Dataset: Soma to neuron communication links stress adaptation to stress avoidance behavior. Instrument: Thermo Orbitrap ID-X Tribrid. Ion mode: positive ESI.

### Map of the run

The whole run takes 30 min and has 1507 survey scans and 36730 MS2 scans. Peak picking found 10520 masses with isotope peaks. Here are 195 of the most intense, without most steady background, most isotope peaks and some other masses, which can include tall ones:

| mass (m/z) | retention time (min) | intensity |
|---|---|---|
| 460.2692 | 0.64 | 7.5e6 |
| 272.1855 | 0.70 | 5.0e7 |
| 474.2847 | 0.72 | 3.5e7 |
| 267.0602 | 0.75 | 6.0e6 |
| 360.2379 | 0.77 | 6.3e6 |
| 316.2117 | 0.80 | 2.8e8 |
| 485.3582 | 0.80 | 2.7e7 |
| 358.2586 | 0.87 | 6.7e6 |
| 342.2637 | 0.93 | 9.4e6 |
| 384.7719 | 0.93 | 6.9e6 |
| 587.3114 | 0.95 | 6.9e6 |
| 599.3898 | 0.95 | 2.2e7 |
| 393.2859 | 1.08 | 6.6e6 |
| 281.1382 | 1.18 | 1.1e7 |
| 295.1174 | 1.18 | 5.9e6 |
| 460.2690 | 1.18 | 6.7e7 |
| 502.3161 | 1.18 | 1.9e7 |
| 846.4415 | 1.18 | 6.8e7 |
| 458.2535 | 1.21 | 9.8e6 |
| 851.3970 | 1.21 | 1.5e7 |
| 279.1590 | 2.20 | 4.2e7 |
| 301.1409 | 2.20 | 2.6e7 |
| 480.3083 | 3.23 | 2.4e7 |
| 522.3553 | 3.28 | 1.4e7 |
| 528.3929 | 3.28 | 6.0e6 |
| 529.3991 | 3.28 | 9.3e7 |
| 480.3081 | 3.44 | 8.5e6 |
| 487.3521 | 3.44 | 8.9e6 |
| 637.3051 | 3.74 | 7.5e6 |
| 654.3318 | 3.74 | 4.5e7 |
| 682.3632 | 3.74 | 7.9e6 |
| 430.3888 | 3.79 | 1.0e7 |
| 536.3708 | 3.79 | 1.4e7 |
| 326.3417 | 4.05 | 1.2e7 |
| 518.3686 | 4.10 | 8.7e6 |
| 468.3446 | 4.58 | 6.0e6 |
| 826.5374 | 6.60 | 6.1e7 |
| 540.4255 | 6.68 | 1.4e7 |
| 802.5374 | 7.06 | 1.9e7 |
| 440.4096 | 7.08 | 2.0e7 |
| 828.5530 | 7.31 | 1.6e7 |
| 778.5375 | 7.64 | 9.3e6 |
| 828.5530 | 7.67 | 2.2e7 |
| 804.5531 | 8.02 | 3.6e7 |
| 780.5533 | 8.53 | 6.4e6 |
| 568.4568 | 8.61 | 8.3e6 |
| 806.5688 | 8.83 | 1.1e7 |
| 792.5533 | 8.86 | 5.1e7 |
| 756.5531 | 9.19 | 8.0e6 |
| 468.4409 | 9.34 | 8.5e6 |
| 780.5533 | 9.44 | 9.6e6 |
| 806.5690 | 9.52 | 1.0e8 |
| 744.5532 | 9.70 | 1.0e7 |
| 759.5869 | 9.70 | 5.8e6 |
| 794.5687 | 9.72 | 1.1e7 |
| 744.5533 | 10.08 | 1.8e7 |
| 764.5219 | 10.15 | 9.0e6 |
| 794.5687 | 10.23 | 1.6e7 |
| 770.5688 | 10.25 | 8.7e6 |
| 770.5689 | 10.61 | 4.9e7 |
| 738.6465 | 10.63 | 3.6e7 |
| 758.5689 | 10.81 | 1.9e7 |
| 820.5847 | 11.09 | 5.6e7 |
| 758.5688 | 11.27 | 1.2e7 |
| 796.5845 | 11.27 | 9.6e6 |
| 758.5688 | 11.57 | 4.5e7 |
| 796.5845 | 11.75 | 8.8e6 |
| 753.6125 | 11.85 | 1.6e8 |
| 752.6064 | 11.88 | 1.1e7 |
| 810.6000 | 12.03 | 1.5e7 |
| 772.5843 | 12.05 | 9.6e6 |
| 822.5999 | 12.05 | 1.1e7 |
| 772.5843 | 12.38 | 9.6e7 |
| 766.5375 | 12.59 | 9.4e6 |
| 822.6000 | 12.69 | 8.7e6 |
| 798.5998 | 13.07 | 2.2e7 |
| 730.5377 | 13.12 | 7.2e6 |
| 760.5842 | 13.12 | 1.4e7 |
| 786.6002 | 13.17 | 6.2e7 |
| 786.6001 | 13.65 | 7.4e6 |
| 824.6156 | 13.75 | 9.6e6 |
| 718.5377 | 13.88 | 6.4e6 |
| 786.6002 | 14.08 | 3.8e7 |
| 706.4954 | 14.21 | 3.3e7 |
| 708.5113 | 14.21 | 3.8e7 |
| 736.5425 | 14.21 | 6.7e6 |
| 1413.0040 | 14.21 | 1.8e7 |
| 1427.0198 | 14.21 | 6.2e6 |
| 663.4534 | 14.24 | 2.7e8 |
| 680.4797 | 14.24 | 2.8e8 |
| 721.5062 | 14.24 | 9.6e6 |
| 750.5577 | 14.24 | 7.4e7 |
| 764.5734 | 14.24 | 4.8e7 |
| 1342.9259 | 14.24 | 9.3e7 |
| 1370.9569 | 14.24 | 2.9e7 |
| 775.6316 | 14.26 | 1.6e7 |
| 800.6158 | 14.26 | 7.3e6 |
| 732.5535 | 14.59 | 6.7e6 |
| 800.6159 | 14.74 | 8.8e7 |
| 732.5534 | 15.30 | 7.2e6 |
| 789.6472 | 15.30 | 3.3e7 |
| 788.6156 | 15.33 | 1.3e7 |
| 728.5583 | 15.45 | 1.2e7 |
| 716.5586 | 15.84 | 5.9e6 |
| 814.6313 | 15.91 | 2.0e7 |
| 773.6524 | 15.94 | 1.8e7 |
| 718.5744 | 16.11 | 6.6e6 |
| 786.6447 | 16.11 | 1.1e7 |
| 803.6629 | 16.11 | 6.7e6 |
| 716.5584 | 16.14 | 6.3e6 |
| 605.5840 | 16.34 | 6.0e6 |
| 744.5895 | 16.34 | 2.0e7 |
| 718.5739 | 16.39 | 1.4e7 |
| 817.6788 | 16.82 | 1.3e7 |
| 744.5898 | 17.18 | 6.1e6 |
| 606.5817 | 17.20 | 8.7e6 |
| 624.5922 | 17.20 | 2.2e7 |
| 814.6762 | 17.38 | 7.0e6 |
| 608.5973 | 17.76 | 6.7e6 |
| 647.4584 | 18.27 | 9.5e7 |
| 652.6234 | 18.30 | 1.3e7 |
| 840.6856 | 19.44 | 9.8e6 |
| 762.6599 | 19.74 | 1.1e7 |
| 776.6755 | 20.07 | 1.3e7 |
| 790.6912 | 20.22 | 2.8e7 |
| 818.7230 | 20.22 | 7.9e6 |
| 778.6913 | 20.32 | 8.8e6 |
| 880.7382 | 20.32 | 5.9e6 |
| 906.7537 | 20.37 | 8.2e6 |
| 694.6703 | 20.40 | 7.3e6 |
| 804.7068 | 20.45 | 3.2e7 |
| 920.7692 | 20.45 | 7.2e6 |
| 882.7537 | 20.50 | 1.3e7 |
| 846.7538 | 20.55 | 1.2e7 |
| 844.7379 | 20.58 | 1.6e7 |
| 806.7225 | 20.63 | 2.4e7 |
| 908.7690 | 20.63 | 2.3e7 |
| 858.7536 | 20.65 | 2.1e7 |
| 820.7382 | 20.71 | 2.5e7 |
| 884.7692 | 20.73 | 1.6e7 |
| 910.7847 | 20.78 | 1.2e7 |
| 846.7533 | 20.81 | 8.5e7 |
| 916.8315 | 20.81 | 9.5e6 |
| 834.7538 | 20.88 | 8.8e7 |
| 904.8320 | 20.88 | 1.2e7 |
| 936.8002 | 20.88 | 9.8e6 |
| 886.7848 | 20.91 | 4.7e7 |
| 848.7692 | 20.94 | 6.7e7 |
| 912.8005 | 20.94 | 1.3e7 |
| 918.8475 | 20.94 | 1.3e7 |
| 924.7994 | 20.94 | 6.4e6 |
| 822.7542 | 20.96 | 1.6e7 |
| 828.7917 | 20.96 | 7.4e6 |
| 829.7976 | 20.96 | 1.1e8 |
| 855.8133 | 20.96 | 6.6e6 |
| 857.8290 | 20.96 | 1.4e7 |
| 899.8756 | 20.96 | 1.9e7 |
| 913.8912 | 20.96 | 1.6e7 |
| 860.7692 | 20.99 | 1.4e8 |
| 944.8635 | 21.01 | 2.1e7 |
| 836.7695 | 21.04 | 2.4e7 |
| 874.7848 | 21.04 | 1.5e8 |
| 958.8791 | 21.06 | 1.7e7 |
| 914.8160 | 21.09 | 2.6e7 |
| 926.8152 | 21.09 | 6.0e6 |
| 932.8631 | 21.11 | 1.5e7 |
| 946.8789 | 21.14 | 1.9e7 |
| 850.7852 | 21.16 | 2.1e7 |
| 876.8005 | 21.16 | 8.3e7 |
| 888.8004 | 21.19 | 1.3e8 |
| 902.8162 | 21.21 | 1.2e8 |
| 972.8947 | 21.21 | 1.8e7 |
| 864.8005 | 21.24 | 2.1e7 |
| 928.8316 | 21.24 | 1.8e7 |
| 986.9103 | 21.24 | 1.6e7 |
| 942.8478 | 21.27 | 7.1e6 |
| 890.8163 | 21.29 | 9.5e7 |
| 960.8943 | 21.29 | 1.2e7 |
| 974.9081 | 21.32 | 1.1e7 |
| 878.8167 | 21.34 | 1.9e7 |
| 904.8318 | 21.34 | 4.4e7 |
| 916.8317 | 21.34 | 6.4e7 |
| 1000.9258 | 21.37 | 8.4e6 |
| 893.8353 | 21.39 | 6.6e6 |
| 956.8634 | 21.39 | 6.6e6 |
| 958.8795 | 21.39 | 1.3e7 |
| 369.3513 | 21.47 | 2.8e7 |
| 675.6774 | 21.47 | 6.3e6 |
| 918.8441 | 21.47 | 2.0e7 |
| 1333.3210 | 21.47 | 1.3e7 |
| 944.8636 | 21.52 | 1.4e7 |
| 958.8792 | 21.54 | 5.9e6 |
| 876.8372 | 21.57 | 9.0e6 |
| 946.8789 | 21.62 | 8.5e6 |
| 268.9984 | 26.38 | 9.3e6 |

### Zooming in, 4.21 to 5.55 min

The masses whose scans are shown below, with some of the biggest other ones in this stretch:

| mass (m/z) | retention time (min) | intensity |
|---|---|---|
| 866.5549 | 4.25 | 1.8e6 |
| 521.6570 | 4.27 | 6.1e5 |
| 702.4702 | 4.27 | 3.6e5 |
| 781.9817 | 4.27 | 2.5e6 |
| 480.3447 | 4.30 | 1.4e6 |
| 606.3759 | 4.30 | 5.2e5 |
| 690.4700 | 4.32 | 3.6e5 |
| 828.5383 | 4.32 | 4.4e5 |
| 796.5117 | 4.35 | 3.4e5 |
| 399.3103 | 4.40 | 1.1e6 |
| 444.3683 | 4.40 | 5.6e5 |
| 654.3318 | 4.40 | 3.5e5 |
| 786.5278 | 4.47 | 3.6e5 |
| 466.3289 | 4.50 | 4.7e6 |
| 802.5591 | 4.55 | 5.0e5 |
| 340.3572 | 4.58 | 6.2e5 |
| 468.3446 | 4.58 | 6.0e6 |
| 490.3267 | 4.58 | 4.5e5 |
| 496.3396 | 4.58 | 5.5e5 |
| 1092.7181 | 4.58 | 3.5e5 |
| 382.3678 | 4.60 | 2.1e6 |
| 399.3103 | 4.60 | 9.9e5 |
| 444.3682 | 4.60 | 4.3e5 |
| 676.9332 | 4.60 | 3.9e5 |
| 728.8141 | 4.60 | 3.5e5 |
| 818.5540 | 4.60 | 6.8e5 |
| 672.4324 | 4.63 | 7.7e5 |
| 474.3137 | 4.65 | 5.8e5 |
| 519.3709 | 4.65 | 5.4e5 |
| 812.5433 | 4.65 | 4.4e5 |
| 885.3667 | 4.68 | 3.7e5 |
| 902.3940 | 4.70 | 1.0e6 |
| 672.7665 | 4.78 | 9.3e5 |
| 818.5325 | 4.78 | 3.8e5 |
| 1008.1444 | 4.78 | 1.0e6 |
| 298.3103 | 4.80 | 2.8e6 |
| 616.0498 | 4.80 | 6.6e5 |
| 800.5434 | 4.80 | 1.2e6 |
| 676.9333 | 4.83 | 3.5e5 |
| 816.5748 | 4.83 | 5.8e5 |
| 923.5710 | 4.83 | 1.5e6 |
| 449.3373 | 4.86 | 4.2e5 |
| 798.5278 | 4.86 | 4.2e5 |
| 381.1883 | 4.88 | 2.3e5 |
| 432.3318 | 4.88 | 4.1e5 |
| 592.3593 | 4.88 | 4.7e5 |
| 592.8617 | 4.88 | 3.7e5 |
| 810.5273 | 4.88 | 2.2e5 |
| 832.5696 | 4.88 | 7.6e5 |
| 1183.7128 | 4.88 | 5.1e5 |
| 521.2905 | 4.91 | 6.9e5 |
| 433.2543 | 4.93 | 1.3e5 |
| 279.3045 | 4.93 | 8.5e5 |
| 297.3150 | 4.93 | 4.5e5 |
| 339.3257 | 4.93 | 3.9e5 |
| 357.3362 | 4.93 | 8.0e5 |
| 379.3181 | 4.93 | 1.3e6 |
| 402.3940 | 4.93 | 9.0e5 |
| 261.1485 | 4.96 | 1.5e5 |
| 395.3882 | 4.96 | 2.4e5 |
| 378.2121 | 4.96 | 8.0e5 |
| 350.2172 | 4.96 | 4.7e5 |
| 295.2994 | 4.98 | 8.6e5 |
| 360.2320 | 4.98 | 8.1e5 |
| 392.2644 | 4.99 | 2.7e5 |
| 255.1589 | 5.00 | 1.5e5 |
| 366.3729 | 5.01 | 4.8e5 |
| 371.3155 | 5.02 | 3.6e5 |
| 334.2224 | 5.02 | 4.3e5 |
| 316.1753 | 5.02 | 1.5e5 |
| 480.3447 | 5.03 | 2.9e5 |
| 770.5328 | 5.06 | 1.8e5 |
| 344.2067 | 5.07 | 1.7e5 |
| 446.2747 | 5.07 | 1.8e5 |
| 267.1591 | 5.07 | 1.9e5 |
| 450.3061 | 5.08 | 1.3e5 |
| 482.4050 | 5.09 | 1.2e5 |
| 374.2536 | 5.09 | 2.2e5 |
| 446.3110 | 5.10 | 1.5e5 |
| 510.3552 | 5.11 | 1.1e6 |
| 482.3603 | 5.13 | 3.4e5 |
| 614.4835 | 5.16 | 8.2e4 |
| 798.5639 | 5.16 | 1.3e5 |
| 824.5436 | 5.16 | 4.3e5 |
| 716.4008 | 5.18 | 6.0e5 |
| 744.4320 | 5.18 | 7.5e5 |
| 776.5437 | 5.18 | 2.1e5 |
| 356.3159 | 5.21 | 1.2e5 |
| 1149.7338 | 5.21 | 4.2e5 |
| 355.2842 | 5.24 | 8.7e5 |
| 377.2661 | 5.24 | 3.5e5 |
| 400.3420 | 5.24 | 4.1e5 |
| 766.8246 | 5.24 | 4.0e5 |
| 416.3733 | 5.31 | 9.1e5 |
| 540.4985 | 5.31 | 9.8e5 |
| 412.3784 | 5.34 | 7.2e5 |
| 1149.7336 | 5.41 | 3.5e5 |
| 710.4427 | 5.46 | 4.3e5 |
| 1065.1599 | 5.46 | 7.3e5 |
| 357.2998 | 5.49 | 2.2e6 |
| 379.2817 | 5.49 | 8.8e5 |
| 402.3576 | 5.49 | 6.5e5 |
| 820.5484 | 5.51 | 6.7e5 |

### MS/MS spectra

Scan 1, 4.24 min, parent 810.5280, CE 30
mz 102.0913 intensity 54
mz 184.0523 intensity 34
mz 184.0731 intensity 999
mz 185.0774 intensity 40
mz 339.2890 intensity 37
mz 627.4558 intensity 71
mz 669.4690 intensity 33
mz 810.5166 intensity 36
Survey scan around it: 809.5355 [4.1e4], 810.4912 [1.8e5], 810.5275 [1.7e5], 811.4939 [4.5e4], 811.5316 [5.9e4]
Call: Tentative composition C44H77NO10P+. The spectrum may be mixed.
Annotated peaks:
- 184.0731 C5H15NO4P+
- 102.0913 C5H12NO+

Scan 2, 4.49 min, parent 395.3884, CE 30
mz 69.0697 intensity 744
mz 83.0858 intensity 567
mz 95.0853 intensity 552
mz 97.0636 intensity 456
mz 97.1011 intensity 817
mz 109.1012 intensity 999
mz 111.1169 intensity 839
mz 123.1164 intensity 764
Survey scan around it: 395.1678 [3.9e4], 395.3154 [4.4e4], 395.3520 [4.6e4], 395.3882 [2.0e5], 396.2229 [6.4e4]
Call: Ion formula C26H51O2+; adduct and structure open.
Annotated peaks:
- 123.1164 C9H15+
- 111.1169 C8H15+
- 109.1012 C8H13+
- 97.1011 C7H13+
- 97.0636 C6H9O+
- 95.0853 C7H11+
- 83.0858 C6H11+
- 69.0697 C5H9+

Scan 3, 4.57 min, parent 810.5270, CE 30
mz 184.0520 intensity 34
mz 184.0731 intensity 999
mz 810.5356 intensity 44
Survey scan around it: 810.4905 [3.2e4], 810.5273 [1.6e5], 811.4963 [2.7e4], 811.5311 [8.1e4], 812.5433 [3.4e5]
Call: Ion formula C44H77NO10P+; adduct and structure open. Likely class: Glycerophospholipids.
Annotated peaks:
- 810.5356 precursor
- 184.0731 C5H15NO4P+
Ranked candidates:
- 0.07 CCCCCC=CCC1C(=CC2OC2CCCC(=O)OC(COC(=O)CCCCCCCCCCCCCCC)COP(=O)([O-])OCC[N+](C)(C)C)C(=O)CC1O as [M+H-H2O]+
- 0.06 CCCCCC=CCC1C=CC(=O)C1=CC1OC1CCCC(=O)OC(COC(=O)CCCCCCCCCCCCCCC)COP(=O)(O)OCC[N+](C)(C)C as [M]+
- 0.87 none of these

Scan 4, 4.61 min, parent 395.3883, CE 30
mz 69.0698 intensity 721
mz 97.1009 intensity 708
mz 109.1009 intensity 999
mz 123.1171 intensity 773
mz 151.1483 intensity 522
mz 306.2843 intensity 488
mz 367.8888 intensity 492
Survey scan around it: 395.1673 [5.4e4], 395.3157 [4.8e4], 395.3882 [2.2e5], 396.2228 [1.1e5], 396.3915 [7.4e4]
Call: Ion formula C26H51O2+; adduct and structure open.
Annotated peaks:
- 151.1483 C11H19+
- 123.1171 C9H15+
- 109.1009 C8H13+
- 97.1009 C7H13+
- 69.0698 C5H9+

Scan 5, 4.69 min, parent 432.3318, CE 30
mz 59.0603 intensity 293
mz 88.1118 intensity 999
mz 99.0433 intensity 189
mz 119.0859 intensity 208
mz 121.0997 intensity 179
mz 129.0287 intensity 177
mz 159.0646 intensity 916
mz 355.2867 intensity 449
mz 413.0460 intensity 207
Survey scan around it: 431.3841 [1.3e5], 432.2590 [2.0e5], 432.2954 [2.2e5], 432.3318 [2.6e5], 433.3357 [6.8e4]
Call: Ion formula C23H46NO6+; adduct and structure open.
Annotated peaks:
- 159.0646 C7H11O4+
- 119.0859 C9H11+
- 99.0433 C5H7O2+

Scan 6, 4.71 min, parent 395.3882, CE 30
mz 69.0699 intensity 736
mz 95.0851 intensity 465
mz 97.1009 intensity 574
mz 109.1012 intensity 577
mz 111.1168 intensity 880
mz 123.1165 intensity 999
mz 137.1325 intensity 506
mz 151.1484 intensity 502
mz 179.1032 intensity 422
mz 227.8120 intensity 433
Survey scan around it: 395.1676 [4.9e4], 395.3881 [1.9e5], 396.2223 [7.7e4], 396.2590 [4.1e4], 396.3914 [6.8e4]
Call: Ion formula C26H51O2+; adduct and structure open.
Annotated peaks:
- 151.1484 C11H19+
- 137.1325 C10H17+
- 123.1165 C9H15+
- 111.1168 C8H15+
- 109.1012 C8H13+
- 97.1009 C7H13+
- 95.0851 C7H11+
- 69.0699 C5H9+

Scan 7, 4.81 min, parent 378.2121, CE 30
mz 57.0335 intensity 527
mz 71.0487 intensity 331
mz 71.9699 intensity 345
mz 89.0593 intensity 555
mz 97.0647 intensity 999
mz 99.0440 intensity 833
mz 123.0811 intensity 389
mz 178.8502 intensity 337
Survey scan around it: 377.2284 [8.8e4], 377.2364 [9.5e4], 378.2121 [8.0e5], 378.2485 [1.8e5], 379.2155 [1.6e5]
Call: C17H32NO8+; most likely C17H28O8 as [M+NH4]+. No structure assigned. This scan alone may not settle the call.
Annotated peaks:
- 123.0811 C8H11O+
- 99.0440 C5H7O2+
- 97.0647 C6H9O+
- 89.0593 C4H9O2+
- 71.0487 C4H7O+
- 57.0335 C3H5O+
Ranked candidates for C17H28O8 [M+NH4]+:
- 0.34 C(OCC(COCC1CO1)(COCC1CO1)COCC1CO1)C1CO1
- 0.05 CCC(=O)OCC(COC(=O)CC)(COC(=O)CC)COC(=O)CC
- 0.61 none of these

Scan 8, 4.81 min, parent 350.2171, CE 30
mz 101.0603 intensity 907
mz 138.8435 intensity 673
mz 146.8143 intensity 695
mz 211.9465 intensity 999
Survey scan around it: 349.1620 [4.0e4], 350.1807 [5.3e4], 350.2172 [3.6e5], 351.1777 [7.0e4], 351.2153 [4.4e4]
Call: Tentative composition C16H32NO7+. This scan alone may not settle the call. Some main peaks are unassigned, so the spectrum may be mixed.

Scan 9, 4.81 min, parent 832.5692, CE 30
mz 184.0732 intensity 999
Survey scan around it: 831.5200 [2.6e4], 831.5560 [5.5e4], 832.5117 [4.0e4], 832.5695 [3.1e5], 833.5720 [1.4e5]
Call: Tentative composition C44H83NO11P+. Likely class: Glycerophospholipids.
Annotated peaks:
- 184.0732 C5H15NO4P+
Ranked candidates for C44H82NO11P [M+H]+:
- 0.10 p-isopgf2-pc, CCCCCCCCCCCCCCCC(=O)OCC(COP(=O)([O-])OCC[N+](C)(C)C)OC(=O)CCCC=CCC1C(O)CC(O)C1C=CC(O)CCCCC
- 0.03 CCCCCCCCCCCCCCCC(=O)OC(COC(=O)CCCCCCC1C(O)CC(=O)C1C=CC(O)CCCCC)COP(=O)([O-])OCC[N+](C)(C)C
- 0.87 none of these

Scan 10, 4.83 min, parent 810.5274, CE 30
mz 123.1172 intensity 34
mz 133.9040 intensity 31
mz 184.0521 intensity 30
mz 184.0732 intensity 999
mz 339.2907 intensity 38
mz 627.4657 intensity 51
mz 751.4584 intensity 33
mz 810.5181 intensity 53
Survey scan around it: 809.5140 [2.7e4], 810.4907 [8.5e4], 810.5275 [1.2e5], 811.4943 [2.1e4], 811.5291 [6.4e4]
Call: C44H77NO10P+; most likely C44H76NO10P as [M+H]+. No structure assigned.
Annotated peaks:
- 810.5181 precursor
- 184.0732 C5H15NO4P+
Ranked candidates:
- 0.04 CCCCCCCCCCCCCCCC(=O)OCC(COP(=O)([O-])OCC[N+](C)(C)C)OC(=O)CCCC=CCC1C=CC(=O)C1=CC1OC1CCCCC as [M+H]+
- 0.03 CCCCCC=CC=CC(=O)CCCCCCCC(=O)OC(COC(=O)CCCCCCCCc1oc(CCC)c(C)c1C)COP(=O)(O)OCC[N+](C)(C)C as [M+H]+
- 0.03 CCC=CCC(O)C=CC=CCCCCCCCC(=O)OC(COC(=O)CCCCCCCCc1oc(CCC)c(C)c1C)COP(=O)(O)OCC[N+](C)(C)C as [M+H]+
- 0.03 CCC=CCC(O)C=CC=CCCCCCCCC(=O)OCC(COP(=O)(O)OCC[N+](C)(C)C)OC(=O)CCCCCCCCc1oc(CCC)c(C)c1C as [M+H]+
- 0.87 none of these

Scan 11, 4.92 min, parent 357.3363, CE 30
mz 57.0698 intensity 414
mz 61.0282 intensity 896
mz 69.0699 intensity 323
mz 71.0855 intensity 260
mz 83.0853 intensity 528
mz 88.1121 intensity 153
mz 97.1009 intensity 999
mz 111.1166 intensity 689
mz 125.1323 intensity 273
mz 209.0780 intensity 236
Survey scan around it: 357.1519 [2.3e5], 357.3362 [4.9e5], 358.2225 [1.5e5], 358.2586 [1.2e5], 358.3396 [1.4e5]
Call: C22H45O3+; most likely C22H44O3 as [M+H]+. No structure assigned.
Annotated peaks:
- 125.1323 C9H17+
- 111.1166 C8H15+
- 97.1009 C7H13+
- 83.0853 C6H11+
- 71.0855 C5H11+
- 69.0699 C5H9+
- 61.0282 C2H5O2+
- 57.0698 C4H9+
Ranked candidates for C22H44O3 [M+H]+:
- 0.23 20-hydroxyicosyl acetate, CC(=O)OCCCCCCCCCCCCCCCCCCCCO
- 0.77 none of these

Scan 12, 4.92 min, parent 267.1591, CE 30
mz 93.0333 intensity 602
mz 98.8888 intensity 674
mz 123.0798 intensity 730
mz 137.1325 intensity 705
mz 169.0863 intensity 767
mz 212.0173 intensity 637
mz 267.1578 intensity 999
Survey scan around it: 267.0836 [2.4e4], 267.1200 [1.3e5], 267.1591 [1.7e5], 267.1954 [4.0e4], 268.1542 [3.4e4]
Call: Ion formula C15H23O4+; adduct and structure open.
Annotated peaks:
- 267.1578 precursor
- 169.0863 C9H13O3+
- 137.1325 C10H17+
- 123.0798 C8H11O+
- 93.0333 C6H5O+

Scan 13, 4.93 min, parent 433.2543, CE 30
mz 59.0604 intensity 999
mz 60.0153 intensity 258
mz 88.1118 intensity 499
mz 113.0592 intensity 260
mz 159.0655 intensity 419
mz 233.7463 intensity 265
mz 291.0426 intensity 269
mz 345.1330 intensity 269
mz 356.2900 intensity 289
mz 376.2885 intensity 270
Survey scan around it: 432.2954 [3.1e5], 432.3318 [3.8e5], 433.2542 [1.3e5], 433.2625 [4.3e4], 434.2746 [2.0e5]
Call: By mass alone: 113.0592 C6H9O2+, 88.1118 C5H14N+, 59.0604 C2H7N2+. The spectrum may be mixed.

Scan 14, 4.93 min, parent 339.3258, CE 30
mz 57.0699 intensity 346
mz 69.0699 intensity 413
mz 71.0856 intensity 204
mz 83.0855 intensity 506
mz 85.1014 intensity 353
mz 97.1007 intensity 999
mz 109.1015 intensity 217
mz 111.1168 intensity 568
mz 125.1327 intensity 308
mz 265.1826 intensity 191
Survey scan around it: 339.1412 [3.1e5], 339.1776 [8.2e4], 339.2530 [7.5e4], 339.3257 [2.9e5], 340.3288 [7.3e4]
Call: Elutes with scan 11, and the two masses fit one molecule, C22H44O3, as [M+H]+ there and [M+H-H2O]+ here. So this ion is probably C22H43O2+.
Annotated peaks:
- 125.1327 C9H17+
- 111.1168 C8H15+
- 109.1015 C8H13+
- 97.1007 C7H13+
- 85.1014 C6H13+
- 83.0855 C6H11+
- 71.0856 C5H11+
- 69.0699 C5H9+
- 57.0699 C4H9+

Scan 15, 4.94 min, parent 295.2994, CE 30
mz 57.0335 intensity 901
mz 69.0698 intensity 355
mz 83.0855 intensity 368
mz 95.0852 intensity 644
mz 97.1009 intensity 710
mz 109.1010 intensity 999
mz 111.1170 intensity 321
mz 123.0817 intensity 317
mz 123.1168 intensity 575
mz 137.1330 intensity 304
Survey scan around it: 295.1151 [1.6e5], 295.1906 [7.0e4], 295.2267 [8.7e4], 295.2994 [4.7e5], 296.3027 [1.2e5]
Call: Ion formula C20H39O+; adduct and structure open.
Annotated peaks:
- 137.1330 C10H17+
- 123.1168 C9H15+
- 111.1170 C8H15+
- 109.1010 C8H13+
- 97.1009 C7H13+
- 95.0852 C7H11+
- 83.0855 C6H11+
- 69.0698 C5H9+
- 57.0335 C3H5O+

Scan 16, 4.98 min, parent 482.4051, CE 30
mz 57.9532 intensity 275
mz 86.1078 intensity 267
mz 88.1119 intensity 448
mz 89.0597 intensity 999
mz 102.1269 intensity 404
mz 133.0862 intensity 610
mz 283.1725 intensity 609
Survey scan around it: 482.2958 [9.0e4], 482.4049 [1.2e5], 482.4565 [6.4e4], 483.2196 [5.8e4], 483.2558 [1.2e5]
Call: Ion formula C25H56NO7+; adduct and structure open.

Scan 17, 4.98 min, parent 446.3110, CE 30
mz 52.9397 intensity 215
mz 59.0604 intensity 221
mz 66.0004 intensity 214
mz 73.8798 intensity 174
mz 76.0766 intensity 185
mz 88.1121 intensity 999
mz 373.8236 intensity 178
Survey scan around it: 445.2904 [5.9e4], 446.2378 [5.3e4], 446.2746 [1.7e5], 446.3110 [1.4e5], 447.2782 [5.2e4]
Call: By mass alone: 88.1121 C5H14N+, 59.0604 C2H7N2+. The spectrum may be mixed.

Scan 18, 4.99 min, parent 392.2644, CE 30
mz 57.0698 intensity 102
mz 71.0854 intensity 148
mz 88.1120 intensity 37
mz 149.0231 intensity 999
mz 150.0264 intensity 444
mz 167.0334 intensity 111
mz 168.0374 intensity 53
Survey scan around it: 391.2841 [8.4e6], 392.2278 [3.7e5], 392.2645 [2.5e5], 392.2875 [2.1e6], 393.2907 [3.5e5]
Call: Tentative composition C19H38NO7+. This ion alone may not settle the call. The spectrum may be mixed.
Annotated peaks:
- 167.0334 C8H7O4+
- 149.0231 C8H5O3+
- 71.0854 C5H11+
- 57.0698 C4H9+

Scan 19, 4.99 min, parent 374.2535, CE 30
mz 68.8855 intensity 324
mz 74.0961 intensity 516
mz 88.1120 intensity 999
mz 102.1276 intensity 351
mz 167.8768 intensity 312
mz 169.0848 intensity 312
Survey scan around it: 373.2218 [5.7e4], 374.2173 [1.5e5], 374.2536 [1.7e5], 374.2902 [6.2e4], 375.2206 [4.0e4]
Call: Tentative composition C19H36NO6+. The spectrum may be mixed.
Annotated peaks:
- 169.0848 C9H13O3+
- 102.1276 C6H16N+
- 88.1120 C5H14N+
- 74.0961 C4H12N+

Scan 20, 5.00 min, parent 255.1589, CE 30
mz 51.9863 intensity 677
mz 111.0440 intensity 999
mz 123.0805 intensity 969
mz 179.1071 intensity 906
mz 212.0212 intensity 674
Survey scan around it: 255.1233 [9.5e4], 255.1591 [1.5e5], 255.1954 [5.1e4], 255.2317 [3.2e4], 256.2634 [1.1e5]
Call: Tentative composition C14H23O4+. The spectrum may be mixed.
Annotated peaks:
- 179.1071 C11H15O2+
- 123.0805 C8H11O+
- 111.0440 C6H7O2+
Ranked candidates for C14H22O4 [M+H]+:
- 0.09 Tricholactone, COC1=CC(=O)OC(C(C)CC(C)CC(C)=O)C1
- 0.03 Dihydroartemisinin impurity F, CC(=O)CCC1C(=O)C(C(C)C(=O)O)CCC1C
- 0.88 none of these

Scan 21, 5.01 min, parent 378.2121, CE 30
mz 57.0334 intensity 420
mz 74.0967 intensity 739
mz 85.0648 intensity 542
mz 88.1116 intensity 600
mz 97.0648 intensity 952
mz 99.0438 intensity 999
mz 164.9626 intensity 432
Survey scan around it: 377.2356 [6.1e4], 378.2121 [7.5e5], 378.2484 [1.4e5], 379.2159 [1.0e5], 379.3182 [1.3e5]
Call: Ion formula C17H32NO8+; adduct and structure open. This scan alone may not settle the call.
Annotated peaks:
- 99.0438 C5H7O2+
- 97.0648 C6H9O+
- 85.0648 C5H9O+
- 57.0334 C3H5O+

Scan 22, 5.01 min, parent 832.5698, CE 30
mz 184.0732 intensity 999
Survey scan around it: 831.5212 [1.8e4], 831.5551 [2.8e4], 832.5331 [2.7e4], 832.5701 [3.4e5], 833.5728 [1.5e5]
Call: Tentative composition C44H83NO11P+.
Annotated peaks:
- 184.0732 C5H15NO4P+

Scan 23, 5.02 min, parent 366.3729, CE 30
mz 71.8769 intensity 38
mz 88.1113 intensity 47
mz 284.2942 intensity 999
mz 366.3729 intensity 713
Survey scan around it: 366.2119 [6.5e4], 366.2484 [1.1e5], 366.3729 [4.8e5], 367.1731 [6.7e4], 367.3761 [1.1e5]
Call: Ion formula C24H48NO+; adduct and structure open.
Annotated peaks:
- 366.3729 precursor
- 284.2942 C18H38NO+
- 88.1113 C5H14N+

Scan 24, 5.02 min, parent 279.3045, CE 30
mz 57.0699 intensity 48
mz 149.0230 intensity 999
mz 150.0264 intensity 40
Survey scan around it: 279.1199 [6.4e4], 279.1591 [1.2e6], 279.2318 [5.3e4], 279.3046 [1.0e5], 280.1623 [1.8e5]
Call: Ion formula C20H39+; adduct and structure open. This scan alone may not settle the call. Some main peaks are unassigned, so the spectrum may be mixed. The spectrum may be mixed.

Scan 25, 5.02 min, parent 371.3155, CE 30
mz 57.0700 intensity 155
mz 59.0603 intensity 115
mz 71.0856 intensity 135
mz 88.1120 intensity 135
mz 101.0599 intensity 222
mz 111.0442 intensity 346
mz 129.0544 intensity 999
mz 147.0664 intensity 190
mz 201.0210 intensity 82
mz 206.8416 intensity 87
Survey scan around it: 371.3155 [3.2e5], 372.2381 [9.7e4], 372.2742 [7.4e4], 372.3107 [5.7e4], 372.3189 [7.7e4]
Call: Likely Di(2-ethylhexyl) adipate, CCCCC(CC)COC(=O)CCCCC(=O)OCC(CC)CCCC (C22H42O4, [M+H]+).
Annotated peaks:
- 129.0544 C6H9O3+
- 111.0442 C6H7O2+
- 101.0599 C5H9O2+
- 71.0856 C5H11+
- 57.0700 C4H9+ (*CCCC)
Ranked candidates for C22H42O4 [M+H]+:
- 0.86 Di(2-ethylhexyl) adipate, CCCCC(CC)COC(=O)CCCCC(=O)OCC(CC)CCCC
- 0.14 none of these

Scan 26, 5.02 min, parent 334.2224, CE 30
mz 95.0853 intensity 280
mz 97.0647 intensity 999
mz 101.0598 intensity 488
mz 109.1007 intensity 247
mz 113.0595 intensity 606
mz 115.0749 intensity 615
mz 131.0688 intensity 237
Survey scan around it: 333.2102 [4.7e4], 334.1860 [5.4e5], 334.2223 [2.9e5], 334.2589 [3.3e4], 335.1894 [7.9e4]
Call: C16H32NO6+; most likely C16H28O6 as [M+NH4]+. No structure assigned. The spectrum may be mixed.
Annotated peaks:
- 115.0749 C6H11O2+
- 113.0595 C6H9O2+
- 109.1007 C8H13+
- 101.0598 C5H9O2+
- 97.0647 C6H9O+
- 95.0853 C7H11+

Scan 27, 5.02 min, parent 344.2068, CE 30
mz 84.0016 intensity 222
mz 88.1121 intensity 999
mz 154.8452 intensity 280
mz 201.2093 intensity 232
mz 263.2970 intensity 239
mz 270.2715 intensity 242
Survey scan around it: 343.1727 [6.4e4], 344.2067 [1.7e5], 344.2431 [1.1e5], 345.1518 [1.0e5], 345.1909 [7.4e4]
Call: Tentative composition C17H30NO6+. This ion alone may not settle the call. The spectrum may be mixed.
Annotated peaks:
- 88.1121 C5H14N+

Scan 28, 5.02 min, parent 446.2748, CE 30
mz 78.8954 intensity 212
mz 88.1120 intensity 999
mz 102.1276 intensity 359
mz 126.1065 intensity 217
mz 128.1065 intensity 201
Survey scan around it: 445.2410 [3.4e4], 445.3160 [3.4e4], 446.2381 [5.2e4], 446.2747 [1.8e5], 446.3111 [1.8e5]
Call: By mass alone: 128.1065 C7H14NO+, 102.1276 C6H16N+, 88.1120 C5H14N+. Candidate ion formulas, none certain: C22H40NO8+, score 0.79. The spectrum may be mixed.

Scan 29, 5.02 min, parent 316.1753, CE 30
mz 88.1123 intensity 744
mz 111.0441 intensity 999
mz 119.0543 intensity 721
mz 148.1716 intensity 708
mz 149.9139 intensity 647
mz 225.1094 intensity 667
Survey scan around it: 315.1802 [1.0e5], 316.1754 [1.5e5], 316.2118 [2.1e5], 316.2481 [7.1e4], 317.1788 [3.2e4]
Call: Tentative composition C15H26NO6+. This scan alone may not settle the call. The spectrum may be mixed.

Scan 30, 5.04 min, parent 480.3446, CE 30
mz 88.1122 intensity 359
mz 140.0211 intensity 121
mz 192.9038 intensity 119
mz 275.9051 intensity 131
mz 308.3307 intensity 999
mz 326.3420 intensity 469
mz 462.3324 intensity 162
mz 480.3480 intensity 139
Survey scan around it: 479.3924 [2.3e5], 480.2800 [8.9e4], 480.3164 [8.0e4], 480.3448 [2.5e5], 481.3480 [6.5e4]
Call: Tentative composition C24H51NO6P+.
Annotated peaks:
- 480.3480 precursor
- 462.3324 C24H49NO5P+
- 326.3420 C21H44NO+
- 308.3307 C21H42N+
- 88.1122 C5H14N+

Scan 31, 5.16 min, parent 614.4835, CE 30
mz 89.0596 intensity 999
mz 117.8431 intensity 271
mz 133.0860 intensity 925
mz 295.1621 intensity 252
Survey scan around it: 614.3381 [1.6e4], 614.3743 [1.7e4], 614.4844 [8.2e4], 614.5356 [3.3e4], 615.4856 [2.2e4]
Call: Tentative composition C31H68NO10+.
Annotated peaks:
- 133.0860 C6H13O3+
- 89.0596 C4H9O2+

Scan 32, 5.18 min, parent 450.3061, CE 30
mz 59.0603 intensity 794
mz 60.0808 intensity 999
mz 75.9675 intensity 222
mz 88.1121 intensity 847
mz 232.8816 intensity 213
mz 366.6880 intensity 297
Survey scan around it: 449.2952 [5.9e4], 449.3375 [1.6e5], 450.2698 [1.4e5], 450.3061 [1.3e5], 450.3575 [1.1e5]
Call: By mass alone: 88.1121 C5H14N+, 60.0808 C3H10N+, 59.0603 C2H7N2+. The spectrum may be mixed.

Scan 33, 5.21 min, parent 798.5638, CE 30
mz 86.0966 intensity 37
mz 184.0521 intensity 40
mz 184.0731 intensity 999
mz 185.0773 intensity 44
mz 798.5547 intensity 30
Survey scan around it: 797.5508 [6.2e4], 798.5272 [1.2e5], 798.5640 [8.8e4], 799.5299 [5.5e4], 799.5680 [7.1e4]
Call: C44H81NO9P+; most likely C44H80NO9P as [M+H]+. No structure assigned. Likely class: Glycerophospholipids.
Annotated peaks:
- 798.5547 precursor
- 184.0731 C5H15NO4P+

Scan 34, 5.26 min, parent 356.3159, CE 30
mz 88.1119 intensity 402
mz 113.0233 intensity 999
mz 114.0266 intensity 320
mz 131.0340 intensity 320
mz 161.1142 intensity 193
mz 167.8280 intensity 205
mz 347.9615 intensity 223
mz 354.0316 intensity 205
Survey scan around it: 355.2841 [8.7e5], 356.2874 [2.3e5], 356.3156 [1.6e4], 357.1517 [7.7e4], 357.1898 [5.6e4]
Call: By mass alone: 131.0340 C5H7O4+, 113.0233 C5H5O3+, 88.1119 C5H14N+. The spectrum may be mixed.

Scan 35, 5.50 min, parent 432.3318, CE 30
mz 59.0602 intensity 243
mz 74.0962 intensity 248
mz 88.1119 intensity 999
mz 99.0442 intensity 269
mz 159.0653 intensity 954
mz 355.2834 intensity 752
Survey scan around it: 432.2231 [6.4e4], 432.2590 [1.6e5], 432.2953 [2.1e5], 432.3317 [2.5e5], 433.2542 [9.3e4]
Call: Ion formula C23H46NO6+; adduct and structure open.
Annotated peaks:
- 355.2834 C21H39O4+
- 159.0653 C7H11O4+
- 99.0442 C5H7O2+

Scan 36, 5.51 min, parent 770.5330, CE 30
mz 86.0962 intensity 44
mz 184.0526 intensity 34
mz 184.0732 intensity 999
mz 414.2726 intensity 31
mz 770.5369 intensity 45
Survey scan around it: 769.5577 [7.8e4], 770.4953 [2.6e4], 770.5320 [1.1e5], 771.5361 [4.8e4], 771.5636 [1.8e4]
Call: A weak lead: PC 34:4;O, C42H76NO9P, [M+H]+.
Annotated peaks:
- 770.5369 precursor
- 184.0732 C5H15NO4P+
- 86.0962 C5H12N+

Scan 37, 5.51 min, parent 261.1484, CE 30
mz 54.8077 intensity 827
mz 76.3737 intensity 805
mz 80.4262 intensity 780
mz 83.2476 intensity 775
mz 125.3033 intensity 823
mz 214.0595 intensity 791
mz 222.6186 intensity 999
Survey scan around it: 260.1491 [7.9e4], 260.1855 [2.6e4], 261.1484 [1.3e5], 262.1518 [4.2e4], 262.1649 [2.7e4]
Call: Ion formula C16H21O3+; adduct and structure open. This ion alone may not settle the call. Some main peaks are unassigned, so the spectrum may be mixed.

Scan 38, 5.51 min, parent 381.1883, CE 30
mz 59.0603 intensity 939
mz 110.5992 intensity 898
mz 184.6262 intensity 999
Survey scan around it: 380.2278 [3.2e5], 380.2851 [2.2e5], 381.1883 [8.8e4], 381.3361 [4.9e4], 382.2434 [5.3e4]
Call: Tentative composition C18H30NaO7+. This ion alone may not settle the call. Some main peaks are unassigned, so the spectrum may be mixed. The spectrum may be mixed.

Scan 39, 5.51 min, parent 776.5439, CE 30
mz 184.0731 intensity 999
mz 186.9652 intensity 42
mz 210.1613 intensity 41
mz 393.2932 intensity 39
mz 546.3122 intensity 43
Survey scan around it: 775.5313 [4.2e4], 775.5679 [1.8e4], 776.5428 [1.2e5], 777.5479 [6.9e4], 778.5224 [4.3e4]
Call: C41H79NO10P+; most likely C41H78NO10P as [M+H]+. No structure assigned. Likely class: Glycerophospholipids.
Annotated peaks:
- 184.0731 C5H15NO4P+

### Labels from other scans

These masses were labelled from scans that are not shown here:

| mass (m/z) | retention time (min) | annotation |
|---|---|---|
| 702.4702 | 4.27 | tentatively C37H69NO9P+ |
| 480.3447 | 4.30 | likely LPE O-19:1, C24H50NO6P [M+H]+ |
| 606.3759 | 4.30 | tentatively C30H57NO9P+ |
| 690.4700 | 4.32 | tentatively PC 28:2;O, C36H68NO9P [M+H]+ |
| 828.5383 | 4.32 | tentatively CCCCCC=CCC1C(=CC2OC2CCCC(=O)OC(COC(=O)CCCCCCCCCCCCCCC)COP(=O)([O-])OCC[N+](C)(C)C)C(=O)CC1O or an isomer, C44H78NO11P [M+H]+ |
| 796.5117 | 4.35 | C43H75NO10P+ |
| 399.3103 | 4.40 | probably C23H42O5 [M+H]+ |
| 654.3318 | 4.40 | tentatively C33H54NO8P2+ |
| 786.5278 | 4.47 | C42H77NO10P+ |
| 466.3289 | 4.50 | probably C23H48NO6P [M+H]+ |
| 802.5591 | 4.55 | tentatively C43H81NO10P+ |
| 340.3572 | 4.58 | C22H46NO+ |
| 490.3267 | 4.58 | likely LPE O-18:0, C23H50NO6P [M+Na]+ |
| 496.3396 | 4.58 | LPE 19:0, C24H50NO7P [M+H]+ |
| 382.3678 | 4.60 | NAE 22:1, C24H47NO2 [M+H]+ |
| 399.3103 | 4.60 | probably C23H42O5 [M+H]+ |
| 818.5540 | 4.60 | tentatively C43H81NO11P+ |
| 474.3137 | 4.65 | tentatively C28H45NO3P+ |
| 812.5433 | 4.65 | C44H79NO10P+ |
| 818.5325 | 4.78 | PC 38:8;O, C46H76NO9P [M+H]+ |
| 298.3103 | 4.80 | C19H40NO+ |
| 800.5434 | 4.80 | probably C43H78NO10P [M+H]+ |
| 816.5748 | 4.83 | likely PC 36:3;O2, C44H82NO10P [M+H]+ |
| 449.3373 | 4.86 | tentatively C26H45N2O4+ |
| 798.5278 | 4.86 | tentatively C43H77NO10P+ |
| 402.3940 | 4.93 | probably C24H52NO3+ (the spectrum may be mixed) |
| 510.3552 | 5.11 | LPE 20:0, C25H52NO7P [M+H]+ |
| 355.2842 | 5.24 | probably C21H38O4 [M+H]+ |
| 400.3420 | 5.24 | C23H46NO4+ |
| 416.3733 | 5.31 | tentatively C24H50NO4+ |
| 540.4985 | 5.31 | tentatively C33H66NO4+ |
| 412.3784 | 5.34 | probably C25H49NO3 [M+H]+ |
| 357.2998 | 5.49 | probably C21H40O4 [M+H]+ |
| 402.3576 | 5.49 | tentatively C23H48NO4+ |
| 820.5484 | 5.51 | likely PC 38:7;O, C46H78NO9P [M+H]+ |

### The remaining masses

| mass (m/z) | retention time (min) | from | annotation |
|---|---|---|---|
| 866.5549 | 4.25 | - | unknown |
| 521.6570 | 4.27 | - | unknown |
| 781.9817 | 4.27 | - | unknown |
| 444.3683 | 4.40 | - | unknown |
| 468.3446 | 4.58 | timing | probably [M+H]+ of the molecule that gives 490.3267 (likely LPE O-18:0) |
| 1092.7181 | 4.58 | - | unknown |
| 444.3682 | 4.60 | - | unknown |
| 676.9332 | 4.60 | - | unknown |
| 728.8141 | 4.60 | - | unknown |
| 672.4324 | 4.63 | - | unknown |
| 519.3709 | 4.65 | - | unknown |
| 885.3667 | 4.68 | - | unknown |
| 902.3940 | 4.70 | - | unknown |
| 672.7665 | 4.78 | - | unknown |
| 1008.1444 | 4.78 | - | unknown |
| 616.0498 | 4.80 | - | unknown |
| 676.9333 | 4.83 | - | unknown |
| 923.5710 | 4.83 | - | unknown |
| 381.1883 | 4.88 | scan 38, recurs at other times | tentatively C18H30NaO7+ (the spectrum may be mixed) (perhaps background, or a peak's tail) |
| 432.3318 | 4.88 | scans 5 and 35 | C23H46NO6+ |
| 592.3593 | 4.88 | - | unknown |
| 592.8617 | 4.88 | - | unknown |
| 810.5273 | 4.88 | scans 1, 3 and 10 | probably C44H76NO10P [M+H]+ |
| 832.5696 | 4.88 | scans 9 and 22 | tentatively C44H83NO11P+ |
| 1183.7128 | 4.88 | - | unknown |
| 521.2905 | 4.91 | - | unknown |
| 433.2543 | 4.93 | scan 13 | unknown |
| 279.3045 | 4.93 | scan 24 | probably C20H39+ (the spectrum may be mixed) |
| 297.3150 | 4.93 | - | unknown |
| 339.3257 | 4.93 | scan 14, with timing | probably [M+H-H2O]+ of the molecule that gives 357.3362 (C22H44O3) |
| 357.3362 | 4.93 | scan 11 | probably C22H44O3 [M+H]+ |
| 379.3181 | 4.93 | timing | probably [M+Na]+ of the molecule that gives 357.3362 (C22H44O3) |
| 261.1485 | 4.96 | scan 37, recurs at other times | probably C16H21O3+ (the spectrum may be mixed) (perhaps background, or a peak's tail) |
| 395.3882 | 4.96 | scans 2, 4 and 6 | C26H51O2+ |
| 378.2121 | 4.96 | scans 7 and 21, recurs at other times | probably C17H28O8 [M+NH4]+ (perhaps background, or a peak's tail) |
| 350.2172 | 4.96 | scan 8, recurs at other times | tentatively C16H32NO7+ (the spectrum may be mixed) (perhaps background, or a peak's tail) |
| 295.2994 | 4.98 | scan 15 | C20H39O+ |
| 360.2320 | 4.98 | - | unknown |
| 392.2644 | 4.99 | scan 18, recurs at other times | tentatively C19H38NO7+ (the spectrum may be mixed) (perhaps background, or a peak's tail) |
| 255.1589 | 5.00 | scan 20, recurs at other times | tentatively C14H23O4+ (the spectrum may be mixed) (perhaps background, or a peak's tail) |
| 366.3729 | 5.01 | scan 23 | C24H48NO+ |
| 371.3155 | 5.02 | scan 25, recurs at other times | likely Di(2-ethylhexyl) adipate, C22H42O4 [M+H]+, usually a lab contaminant (perhaps background, or a peak's tail) |
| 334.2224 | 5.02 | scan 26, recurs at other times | probably C16H28O6 [M+NH4]+ (the spectrum may be mixed) (perhaps background, or a peak's tail) |
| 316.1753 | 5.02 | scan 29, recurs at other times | tentatively C15H26NO6+ (the spectrum may be mixed) (perhaps background, or a peak's tail) |
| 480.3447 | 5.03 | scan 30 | tentatively C24H51NO6P+ |
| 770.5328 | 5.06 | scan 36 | tentatively PC 34:4;O, C42H76NO9P [M+H]+ |
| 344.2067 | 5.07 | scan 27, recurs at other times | tentatively C17H30NO6+ (the spectrum may be mixed) (perhaps background, or a peak's tail) |
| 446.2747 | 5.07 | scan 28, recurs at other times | unknown (perhaps background, or a peak's tail) |
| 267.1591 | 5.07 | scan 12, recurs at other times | C15H23O4+ (perhaps background, or a peak's tail) |
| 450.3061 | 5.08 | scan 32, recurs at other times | unknown (perhaps background, or a peak's tail) |
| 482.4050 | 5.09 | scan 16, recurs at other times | C25H56NO7+ (perhaps background, or a peak's tail) |
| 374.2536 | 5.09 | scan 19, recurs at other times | tentatively C19H36NO6+ (the spectrum may be mixed) (perhaps background, or a peak's tail) |
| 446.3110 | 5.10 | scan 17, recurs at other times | unknown (perhaps background, or a peak's tail) |
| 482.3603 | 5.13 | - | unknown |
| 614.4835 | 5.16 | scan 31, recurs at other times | tentatively C31H68NO10+ (perhaps background, or a peak's tail) |
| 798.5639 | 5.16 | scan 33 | probably C44H80NO9P [M+H]+ |
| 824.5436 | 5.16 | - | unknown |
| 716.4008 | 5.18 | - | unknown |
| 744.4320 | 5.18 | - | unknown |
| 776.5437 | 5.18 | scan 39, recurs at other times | probably C41H78NO10P [M+H]+ (perhaps background, or a peak's tail) |
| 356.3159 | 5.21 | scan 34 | unknown |
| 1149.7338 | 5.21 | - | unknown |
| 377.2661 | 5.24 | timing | probably [M+Na]+ of the molecule that gives 355.2842 (C21H38O4) |
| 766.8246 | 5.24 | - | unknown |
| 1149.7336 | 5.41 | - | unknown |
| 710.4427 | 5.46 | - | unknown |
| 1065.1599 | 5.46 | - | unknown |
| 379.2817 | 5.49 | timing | probably [M+Na]+ of the molecule that gives 357.2998 (C21H40O4) |

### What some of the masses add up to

- At 4.58 min, 2 masses probably come from one molecule, likely LPE O-18:0 (C23H50NO6P): 490.3267 [M+Na]+ and 468.3446 [M+H]+.
- At 4.93 min, 3 masses probably come from one molecule, C22H44O3: 357.3362 [M+H]+, 379.3181 [M+Na]+ and 339.3257 [M+H-H2O]+.
- At 5.24 min, 2 masses probably come from one molecule, C21H38O4: 355.2842 [M+H]+ and 377.2661 [M+Na]+.
- At 5.49 min, 2 masses probably come from one molecule, C21H40O4: 357.2998 [M+H]+ and 379.2817 [M+Na]+.